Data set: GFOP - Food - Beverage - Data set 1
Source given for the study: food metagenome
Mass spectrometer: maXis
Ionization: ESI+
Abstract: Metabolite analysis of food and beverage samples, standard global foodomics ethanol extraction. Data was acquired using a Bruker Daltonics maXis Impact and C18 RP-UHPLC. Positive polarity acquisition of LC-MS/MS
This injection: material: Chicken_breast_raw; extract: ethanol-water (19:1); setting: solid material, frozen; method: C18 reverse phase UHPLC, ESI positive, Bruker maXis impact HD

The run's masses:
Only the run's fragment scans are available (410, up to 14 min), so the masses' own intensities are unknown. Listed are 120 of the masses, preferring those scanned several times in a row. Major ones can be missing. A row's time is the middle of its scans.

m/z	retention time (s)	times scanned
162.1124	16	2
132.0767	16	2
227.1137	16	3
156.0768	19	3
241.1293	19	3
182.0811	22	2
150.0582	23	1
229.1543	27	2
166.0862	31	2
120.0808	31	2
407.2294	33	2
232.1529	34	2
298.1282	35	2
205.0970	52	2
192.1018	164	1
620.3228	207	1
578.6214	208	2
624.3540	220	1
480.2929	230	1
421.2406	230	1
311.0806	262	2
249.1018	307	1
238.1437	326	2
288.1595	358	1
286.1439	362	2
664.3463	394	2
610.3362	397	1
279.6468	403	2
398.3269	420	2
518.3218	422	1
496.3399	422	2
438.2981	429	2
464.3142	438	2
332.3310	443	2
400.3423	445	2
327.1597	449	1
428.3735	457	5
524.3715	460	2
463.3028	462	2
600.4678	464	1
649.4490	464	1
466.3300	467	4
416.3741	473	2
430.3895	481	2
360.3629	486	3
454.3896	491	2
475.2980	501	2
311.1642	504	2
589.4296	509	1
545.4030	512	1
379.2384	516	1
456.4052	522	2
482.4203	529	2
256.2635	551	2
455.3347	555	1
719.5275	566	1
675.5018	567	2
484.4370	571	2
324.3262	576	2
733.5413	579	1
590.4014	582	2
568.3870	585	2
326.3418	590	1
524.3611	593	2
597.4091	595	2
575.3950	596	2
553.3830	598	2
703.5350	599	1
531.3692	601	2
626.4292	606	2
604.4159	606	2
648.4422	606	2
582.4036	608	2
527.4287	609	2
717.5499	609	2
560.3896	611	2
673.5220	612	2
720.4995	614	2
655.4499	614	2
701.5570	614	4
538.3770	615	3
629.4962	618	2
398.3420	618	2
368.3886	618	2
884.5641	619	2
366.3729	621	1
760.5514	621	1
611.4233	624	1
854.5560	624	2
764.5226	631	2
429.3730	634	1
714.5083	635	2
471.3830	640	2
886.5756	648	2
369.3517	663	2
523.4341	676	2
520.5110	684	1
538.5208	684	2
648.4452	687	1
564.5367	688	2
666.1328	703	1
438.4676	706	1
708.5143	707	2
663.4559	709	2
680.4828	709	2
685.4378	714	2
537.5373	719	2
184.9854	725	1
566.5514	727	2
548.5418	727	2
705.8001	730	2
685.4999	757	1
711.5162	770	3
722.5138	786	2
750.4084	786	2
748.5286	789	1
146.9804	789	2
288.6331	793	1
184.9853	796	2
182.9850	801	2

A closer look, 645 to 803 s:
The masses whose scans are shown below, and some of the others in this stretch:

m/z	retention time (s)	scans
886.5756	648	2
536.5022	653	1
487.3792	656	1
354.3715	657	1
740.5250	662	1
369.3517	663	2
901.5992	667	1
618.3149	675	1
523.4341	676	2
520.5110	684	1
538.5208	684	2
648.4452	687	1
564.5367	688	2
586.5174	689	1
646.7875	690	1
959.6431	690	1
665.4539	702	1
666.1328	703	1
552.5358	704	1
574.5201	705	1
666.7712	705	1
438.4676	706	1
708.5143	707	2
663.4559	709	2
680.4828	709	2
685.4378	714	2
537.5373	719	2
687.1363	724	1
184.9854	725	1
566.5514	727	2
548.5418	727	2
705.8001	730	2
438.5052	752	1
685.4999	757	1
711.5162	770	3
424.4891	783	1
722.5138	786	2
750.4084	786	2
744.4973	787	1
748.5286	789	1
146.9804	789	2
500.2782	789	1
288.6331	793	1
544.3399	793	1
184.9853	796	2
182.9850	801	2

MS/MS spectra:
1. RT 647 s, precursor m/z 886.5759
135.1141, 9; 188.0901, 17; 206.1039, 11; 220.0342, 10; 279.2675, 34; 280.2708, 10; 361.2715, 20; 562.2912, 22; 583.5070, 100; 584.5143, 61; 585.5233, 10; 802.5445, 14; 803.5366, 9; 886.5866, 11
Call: Tentatively CCCCCC=CCC=CCC=CCC=CCCCC(=O)OC(COC=CCCCCCCCCCCCCCC)COP(=O)(O)OCCNCC1(O)OCC(O)C(O)C1O or a related isomer (C47H84NO12P, [M+H]+). Class: Glycerophospholipids.
Peak assignments: 886.5866: precursor; 585.5233: C39H69O3+; 584.5143: C35H71NO3P+; 583.5070: C39H67O3+; 562.2912: C27H47O10P+•; 279.2675: C19H35O+

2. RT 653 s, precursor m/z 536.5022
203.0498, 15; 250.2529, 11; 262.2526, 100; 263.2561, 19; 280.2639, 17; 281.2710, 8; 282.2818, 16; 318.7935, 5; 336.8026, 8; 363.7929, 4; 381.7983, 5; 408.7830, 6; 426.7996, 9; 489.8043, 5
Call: Tentative composition C34H66NO3+. Another ion of the same compound would help confirm this.
Peak assignments: 280.2639: C18H34NO+; 262.2526: C18H32N+; 250.2529: C17H32N+

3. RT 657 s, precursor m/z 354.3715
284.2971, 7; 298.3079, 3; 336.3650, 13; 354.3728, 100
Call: Tentative composition C23H48NO+. A better scan would help confirm this.

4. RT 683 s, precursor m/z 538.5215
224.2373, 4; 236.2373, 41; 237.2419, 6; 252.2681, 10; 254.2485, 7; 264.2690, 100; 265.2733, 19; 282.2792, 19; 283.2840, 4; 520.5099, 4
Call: Cer 34:1;O2, C34H67NO3, [M+H]+; ceramide by its class-specific fragments.
Peak assignments: 520.5099: C34H66NO2+; 282.2792: C18H36NO+; 264.2690: C18H34N+; 254.2485: C16H32NO+; 252.2681: C17H34N+; 236.2373: C16H30N+; 224.2373: C15H30N+

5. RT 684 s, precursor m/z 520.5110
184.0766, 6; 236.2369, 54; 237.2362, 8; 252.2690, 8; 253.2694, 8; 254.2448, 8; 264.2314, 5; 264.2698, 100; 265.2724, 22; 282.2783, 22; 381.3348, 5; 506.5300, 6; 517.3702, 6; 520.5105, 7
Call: Elutes with scan 4, and the two masses fit one molecule, C34H67NO3, as [M+H]+ there and [M+H-H2O]+ here. Lipid: Cer 34:1;O2 (C34H67NO3, [M+H-H2O]+).
Peak assignments: 520.5105: precursor; 282.2783: C18H36NO+; 264.2698: C18H34N+; 264.2314: C17H30NO+; 252.2690: C17H34N+; 236.2369: C16H30N+

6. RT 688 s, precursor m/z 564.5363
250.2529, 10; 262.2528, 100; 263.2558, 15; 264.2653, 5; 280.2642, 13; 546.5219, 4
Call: C36H70NO3+; most likely C36H69NO3 as [M+H]+. No structure assigned. A better scan would help confirm this.
Peak assignments: 280.2642: C18H34NO+; 262.2528: C18H32N+; 250.2529: C17H32N+

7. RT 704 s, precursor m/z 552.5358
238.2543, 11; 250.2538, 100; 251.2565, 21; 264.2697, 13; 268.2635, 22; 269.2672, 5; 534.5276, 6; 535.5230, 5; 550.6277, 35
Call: C35H70NO3+; most likely C35H69NO3 as [M+H]+. No structure assigned.
Peak assignments: 534.5276: C35H68NO2+; 268.2635: C17H34NO+; 264.2697: C18H34N+; 250.2538: C17H32N+; 238.2543: C16H32N+

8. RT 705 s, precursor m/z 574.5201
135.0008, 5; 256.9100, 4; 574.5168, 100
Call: Ion formula C37H68NO3+; adduct and structure open. A better scan would help confirm this.

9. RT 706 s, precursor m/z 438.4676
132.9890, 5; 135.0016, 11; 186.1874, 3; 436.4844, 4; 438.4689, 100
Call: Tentative composition C29H60NO+. A better scan would help confirm this.

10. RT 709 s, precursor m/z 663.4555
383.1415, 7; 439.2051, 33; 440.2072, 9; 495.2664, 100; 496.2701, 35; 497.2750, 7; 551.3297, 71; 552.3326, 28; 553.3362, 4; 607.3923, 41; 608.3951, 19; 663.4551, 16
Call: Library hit: Tris(2,4-di-tert-butylphenyl)phosphate; C42H63O4P; [M+H]+; CC(C)(C)c1ccc(OP(=O)(Oc2ccc(C(C)(C)C)cc2C(C)(C)C)Oc2ccc(C(C)(C)C)cc2C(C)(C)C)c(C(C)(C)C)c1.
Peak assignments: 663.4551: precursor; 607.3923: C38H56O4P+; 551.3297: C34H48O4P+; 495.2664: C30H40O4P+; 439.2051: C26H32O4P+; 383.1415: C22H24O4P+

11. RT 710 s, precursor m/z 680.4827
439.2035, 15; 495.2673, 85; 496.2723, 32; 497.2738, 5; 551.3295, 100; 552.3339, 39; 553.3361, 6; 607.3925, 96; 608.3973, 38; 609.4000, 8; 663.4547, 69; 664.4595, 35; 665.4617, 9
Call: Appears at about the same time as scan 10, and the two masses fit one molecule, C42H63O4P, as [M+H]+ there and [M+NH4]+ here. [M+NH4]+ of C42H63O4P, probably Tris(2,4-di-tert-butylphenyl)phosphate, CC(C)(C)c1ccc(OP(=O)(Oc2ccc(C(C)(C)C)cc2C(C)(C)C)Oc2ccc(C(C)(C)C)cc2C(C)(C)C)c(C(C)(C)C)c1.
Peak assignments: 664.4595: C42H65O4P+•; 663.4547: C42H64O4P+; 607.3925: C38H56O4P+; 551.3295: C34H48O4P+; 495.2673: C30H40O4P+; 439.2035: C26H32O4P+
Ranked candidates for C42H63O4P [M+NH4]+: Tris(2,4-di-tert-butylphenyl)phosphate, CC(C)(C)c1ccc(OP(=O)(Oc2ccc(C(C)(C)C)cc2C(C)(C)C)Oc2ccc(C(C)(C)C)cc2C(C)(C)C)c(C(C)(C)C)c1 0.80; none of these 0.20

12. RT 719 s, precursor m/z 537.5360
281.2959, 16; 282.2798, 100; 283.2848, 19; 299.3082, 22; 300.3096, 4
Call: Tentatively N-[2-(hexadecanoylamino)ethyl]hexadecanamide, CCCCCCCCCCCCCCCC(=O)NCCNC(=O)CCCCCCCCCCCCCCC or a related isomer (C34H68N2O2, [M+H]+). A better scan would help confirm this.
Peak assignments: 282.2798: C18H36NO+; 281.2959: C18H37N2+

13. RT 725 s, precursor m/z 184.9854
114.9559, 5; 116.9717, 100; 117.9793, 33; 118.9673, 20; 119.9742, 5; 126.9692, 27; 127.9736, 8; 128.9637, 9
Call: Likely inorganic or metal-containing ion.

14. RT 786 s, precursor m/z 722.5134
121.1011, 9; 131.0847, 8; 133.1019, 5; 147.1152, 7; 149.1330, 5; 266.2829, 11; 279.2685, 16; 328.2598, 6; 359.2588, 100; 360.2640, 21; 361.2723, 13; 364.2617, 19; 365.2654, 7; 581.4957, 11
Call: C41H73NO7P+; most likely C41H72NO7P as [M+H]+. No structure assigned. Class: Glycerophospholipids.
Peak assignments: 581.4957: C39H65O3+; 364.2617: C18H39NO4P+; 361.2723: C23H37O3+; 359.2588: C23H35O3+; 279.2685: C19H35O+; 149.1330: C11H17+; 133.1019: C10H13+; 121.1011: C9H13+

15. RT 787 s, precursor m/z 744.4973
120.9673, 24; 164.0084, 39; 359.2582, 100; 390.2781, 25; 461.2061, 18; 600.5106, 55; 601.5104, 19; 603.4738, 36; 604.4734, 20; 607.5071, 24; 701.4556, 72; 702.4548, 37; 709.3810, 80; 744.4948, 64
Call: Appears at about the same time as scan 14, and together they fit one molecule, C41H72NO7P, as [M+H]+ there and [M+Na]+ here. That would make the ion C41H72NNaO7P+.
Peak assignments: 744.4948: precursor; 701.4556: C39H67NaO7P+; 607.5071: C39H68NaO3+; 461.2061: C23H35NaO6P+; 359.2582: C23H35O3+; 164.0084: C2H8NNaO4P+

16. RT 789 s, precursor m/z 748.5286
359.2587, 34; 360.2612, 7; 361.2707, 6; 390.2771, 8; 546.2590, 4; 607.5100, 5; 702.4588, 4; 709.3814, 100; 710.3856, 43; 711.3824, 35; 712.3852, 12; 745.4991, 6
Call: Ion formula C43H75NO7P+; adduct and structure open. Much of the strong signal is not assigned to this ion.

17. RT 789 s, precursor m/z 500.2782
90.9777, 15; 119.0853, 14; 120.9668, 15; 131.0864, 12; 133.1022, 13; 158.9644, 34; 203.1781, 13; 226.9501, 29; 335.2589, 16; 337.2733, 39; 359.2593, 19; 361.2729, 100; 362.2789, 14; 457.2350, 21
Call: Tentatively the lipid LPE 18:2 (C23H44NO7P, [M+Na]+).
Peak assignments: 457.2350: C21H39NaO7P+; 361.2729: C21H38NaO3+; 335.2589: C21H35O3+; 133.1022: C10H13+; 131.0864: C10H11+; 119.0853: C9H11+

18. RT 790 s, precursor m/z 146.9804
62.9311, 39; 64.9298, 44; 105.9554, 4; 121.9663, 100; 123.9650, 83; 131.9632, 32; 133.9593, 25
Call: Likely inorganic or metal-containing ion.

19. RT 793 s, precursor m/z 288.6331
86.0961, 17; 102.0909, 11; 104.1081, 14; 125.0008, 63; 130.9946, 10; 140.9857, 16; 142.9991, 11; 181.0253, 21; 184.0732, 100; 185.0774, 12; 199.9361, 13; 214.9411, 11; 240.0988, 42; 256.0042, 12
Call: Small ions: 86.0961 C5H12N+. No confident formula. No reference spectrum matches.

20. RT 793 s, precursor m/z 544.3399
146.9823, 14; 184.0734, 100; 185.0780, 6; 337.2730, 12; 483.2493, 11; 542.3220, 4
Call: Probably LPC 20:4, C28H50NO7P, as [M+H]+.
Peak assignments: 337.2730: C21H37O3+; 184.0734: C5H15NO4P+

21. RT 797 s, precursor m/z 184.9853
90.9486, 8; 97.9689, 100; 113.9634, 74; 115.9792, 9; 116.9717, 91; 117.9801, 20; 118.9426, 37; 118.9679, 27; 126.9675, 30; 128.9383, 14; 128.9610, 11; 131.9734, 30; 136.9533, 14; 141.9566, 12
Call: Likely inorganic or metal-containing ion.

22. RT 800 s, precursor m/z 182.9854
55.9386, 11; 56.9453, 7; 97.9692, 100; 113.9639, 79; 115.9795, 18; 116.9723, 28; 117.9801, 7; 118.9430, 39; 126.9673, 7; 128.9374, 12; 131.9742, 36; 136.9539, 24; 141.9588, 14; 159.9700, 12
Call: Likely inorganic or metal-containing ion.

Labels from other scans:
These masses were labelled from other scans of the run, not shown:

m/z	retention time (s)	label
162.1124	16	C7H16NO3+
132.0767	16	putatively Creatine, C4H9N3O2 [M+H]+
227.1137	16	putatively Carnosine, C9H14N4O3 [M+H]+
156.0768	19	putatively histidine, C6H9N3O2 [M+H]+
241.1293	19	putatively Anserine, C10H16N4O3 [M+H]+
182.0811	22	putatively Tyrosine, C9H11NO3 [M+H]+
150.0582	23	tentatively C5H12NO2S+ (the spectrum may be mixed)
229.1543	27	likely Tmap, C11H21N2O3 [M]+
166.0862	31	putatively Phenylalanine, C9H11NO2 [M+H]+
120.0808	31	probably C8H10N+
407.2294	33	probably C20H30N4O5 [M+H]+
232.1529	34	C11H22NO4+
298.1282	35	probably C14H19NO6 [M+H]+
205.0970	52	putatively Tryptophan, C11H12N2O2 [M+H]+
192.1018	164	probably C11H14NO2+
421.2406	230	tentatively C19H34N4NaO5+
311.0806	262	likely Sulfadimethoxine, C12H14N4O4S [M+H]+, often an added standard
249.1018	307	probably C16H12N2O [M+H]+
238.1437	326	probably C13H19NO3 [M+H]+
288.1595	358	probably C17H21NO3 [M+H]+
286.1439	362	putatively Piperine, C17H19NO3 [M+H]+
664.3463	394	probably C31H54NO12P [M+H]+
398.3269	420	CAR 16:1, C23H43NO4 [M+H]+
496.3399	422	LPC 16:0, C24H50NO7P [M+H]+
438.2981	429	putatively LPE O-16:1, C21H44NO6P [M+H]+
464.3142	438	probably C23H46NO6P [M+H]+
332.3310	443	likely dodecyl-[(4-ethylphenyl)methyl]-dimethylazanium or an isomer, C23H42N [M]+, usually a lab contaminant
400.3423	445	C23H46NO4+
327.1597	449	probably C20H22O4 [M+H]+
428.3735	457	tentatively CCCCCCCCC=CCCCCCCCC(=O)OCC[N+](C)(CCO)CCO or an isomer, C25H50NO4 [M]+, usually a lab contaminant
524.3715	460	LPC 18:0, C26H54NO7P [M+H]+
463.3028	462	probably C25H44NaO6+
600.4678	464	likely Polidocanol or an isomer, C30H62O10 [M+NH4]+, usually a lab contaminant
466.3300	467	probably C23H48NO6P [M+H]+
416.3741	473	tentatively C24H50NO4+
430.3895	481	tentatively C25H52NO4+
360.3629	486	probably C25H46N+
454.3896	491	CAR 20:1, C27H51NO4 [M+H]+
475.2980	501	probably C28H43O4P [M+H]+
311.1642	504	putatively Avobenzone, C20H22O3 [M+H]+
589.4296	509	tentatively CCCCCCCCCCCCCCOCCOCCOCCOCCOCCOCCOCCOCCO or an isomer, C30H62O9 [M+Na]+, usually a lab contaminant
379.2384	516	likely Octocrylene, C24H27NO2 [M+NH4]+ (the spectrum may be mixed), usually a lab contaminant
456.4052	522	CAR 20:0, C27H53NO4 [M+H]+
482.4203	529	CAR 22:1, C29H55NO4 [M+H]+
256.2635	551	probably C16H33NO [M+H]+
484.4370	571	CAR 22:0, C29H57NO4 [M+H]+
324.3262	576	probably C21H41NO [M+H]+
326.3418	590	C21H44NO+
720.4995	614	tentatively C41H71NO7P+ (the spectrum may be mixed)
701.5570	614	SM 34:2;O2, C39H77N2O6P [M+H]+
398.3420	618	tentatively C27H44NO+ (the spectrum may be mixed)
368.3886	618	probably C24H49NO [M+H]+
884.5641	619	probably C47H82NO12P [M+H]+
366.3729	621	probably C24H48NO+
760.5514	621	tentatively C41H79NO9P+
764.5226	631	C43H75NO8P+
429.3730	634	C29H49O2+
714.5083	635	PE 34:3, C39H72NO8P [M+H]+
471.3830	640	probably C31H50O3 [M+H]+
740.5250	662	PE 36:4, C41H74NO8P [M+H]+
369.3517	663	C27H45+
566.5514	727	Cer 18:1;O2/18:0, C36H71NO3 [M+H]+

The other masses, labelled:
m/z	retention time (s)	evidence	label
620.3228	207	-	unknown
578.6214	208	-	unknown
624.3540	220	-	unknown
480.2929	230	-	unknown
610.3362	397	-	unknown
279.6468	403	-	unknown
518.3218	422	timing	probably [M+Na]+ of the molecule that gives 496.3399 (LPC 16:0)
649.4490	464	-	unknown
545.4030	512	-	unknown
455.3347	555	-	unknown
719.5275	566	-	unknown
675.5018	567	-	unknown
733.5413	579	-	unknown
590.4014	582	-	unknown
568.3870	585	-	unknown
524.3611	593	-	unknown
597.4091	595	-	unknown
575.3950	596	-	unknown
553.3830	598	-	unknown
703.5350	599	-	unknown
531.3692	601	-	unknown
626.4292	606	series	probably an ethoxylated polymer, one of a series with steps of C2H4O
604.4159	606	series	probably an ethoxylated polymer, one of a series with steps of C2H4O
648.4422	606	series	probably an ethoxylated polymer, one of a series with steps of C2H4O
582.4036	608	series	probably an ethoxylated polymer, one of a series with steps of C2H4O
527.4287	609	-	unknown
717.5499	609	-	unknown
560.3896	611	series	probably an ethoxylated polymer, one of a series with steps of C2H4O
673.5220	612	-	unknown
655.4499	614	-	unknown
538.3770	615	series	probably an ethoxylated polymer, one of a series with steps of C2H4O
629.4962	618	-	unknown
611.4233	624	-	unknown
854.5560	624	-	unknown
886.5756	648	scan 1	tentatively CCCCCC=CCC=CCC=CCC=CCCCC(=O)OC(COC=CCCCCCCCCCCCCCC)COP(=O)(O)OCCNCC1(O)OCC(O)C(O)C1O or an isomer, C47H84NO12P [M+H]+
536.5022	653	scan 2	tentatively C34H66NO3+
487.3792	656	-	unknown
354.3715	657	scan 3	tentatively C23H48NO+
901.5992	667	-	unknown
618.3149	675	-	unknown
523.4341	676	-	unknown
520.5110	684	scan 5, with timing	probably [M+H-H2O]+ of the molecule that gives 538.5208 (Cer 34:1;O2)
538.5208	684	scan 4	Cer 34:1;O2, C34H67NO3 [M+H]+
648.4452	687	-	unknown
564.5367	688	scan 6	probably C36H69NO3 [M+H]+
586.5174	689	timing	probably [M+Na]+ of the molecule that gives 564.5367 (C36H69NO3)
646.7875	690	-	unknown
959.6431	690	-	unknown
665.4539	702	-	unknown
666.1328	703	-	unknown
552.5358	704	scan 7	probably C35H69NO3 [M+H]+
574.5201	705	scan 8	probably C37H68NO3+
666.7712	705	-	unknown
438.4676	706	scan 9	tentatively C29H60NO+
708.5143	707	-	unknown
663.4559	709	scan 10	putatively Tris(2,4-di-tert-butylphenyl)phosphate, C42H63O4P [M+H]+, usually a lab contaminant
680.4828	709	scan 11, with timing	probably [M+NH4]+ of the molecule that gives 663.4559 (putatively Tris(2,4-di-tert-butylphenyl)phosphate), usually a lab contaminant
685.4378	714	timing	probably [M+Na]+ of the molecule that gives 663.4559 (putatively Tris(2,4-di-tert-butylphenyl)phosphate), usually a lab contaminant
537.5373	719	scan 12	tentatively N-[2-(hexadecanoylamino)ethyl]hexadecanamide or an isomer, C34H68N2O2 [M+H]+, usually a lab contaminant
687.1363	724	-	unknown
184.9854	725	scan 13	probably an inorganic or metal-containing ion
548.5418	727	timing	probably [M+H-H2O]+ of the molecule that gives 566.5514 (Cer 18:1;O2/18:0)
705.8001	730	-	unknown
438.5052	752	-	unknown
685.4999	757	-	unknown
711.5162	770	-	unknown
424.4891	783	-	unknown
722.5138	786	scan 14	probably C41H72NO7P [M+H]+
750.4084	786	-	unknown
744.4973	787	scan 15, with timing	probably [M+Na]+ of the molecule that gives 722.5138 (C41H72NO7P)
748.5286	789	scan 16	probably C43H75NO7P+ (the spectrum may be mixed)
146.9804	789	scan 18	probably an inorganic or metal-containing ion
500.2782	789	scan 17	tentatively LPE 18:2, C23H44NO7P [M+Na]+
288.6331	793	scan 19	unknown
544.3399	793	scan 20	likely LPC 20:4, C28H50NO7P [M+H]+
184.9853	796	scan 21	probably an inorganic or metal-containing ion
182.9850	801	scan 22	probably an inorganic or metal-containing ion

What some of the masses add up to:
- At 422 s, 2 masses probably come from one molecule, LPC 16:0 (C24H50NO7P): 496.3399 [M+H]+ and 518.3218 [M+Na]+.
- At 684 s, 2 masses probably come from one molecule, Cer 34:1;O2 (C34H67NO3): 538.5208 [M+H]+ and 520.5110 [M+H-H2O]+.
- At 688 s, 2 masses probably come from one molecule, C36H69NO3: 564.5367 [M+H]+ and 586.5174 [M+Na]+.
- At 709 s, 3 masses probably come from one molecule, putatively Tris(2,4-di-tert-butylphenyl)phosphate (C42H63O4P), usually a lab contaminant: 663.4559 [M+H]+, 685.4378 [M+Na]+ and 680.4828 [M+NH4]+.
- At 727 s, 2 masses probably come from one molecule, Cer 18:1;O2/18:0 (C36H71NO3): 566.5514 [M+H]+ and 548.5418 [M+H-H2O]+.
- At 786 s, 2 masses probably come from one molecule, C41H72NO7P: 722.5138 [M+H]+ and 744.4973 [M+Na]+.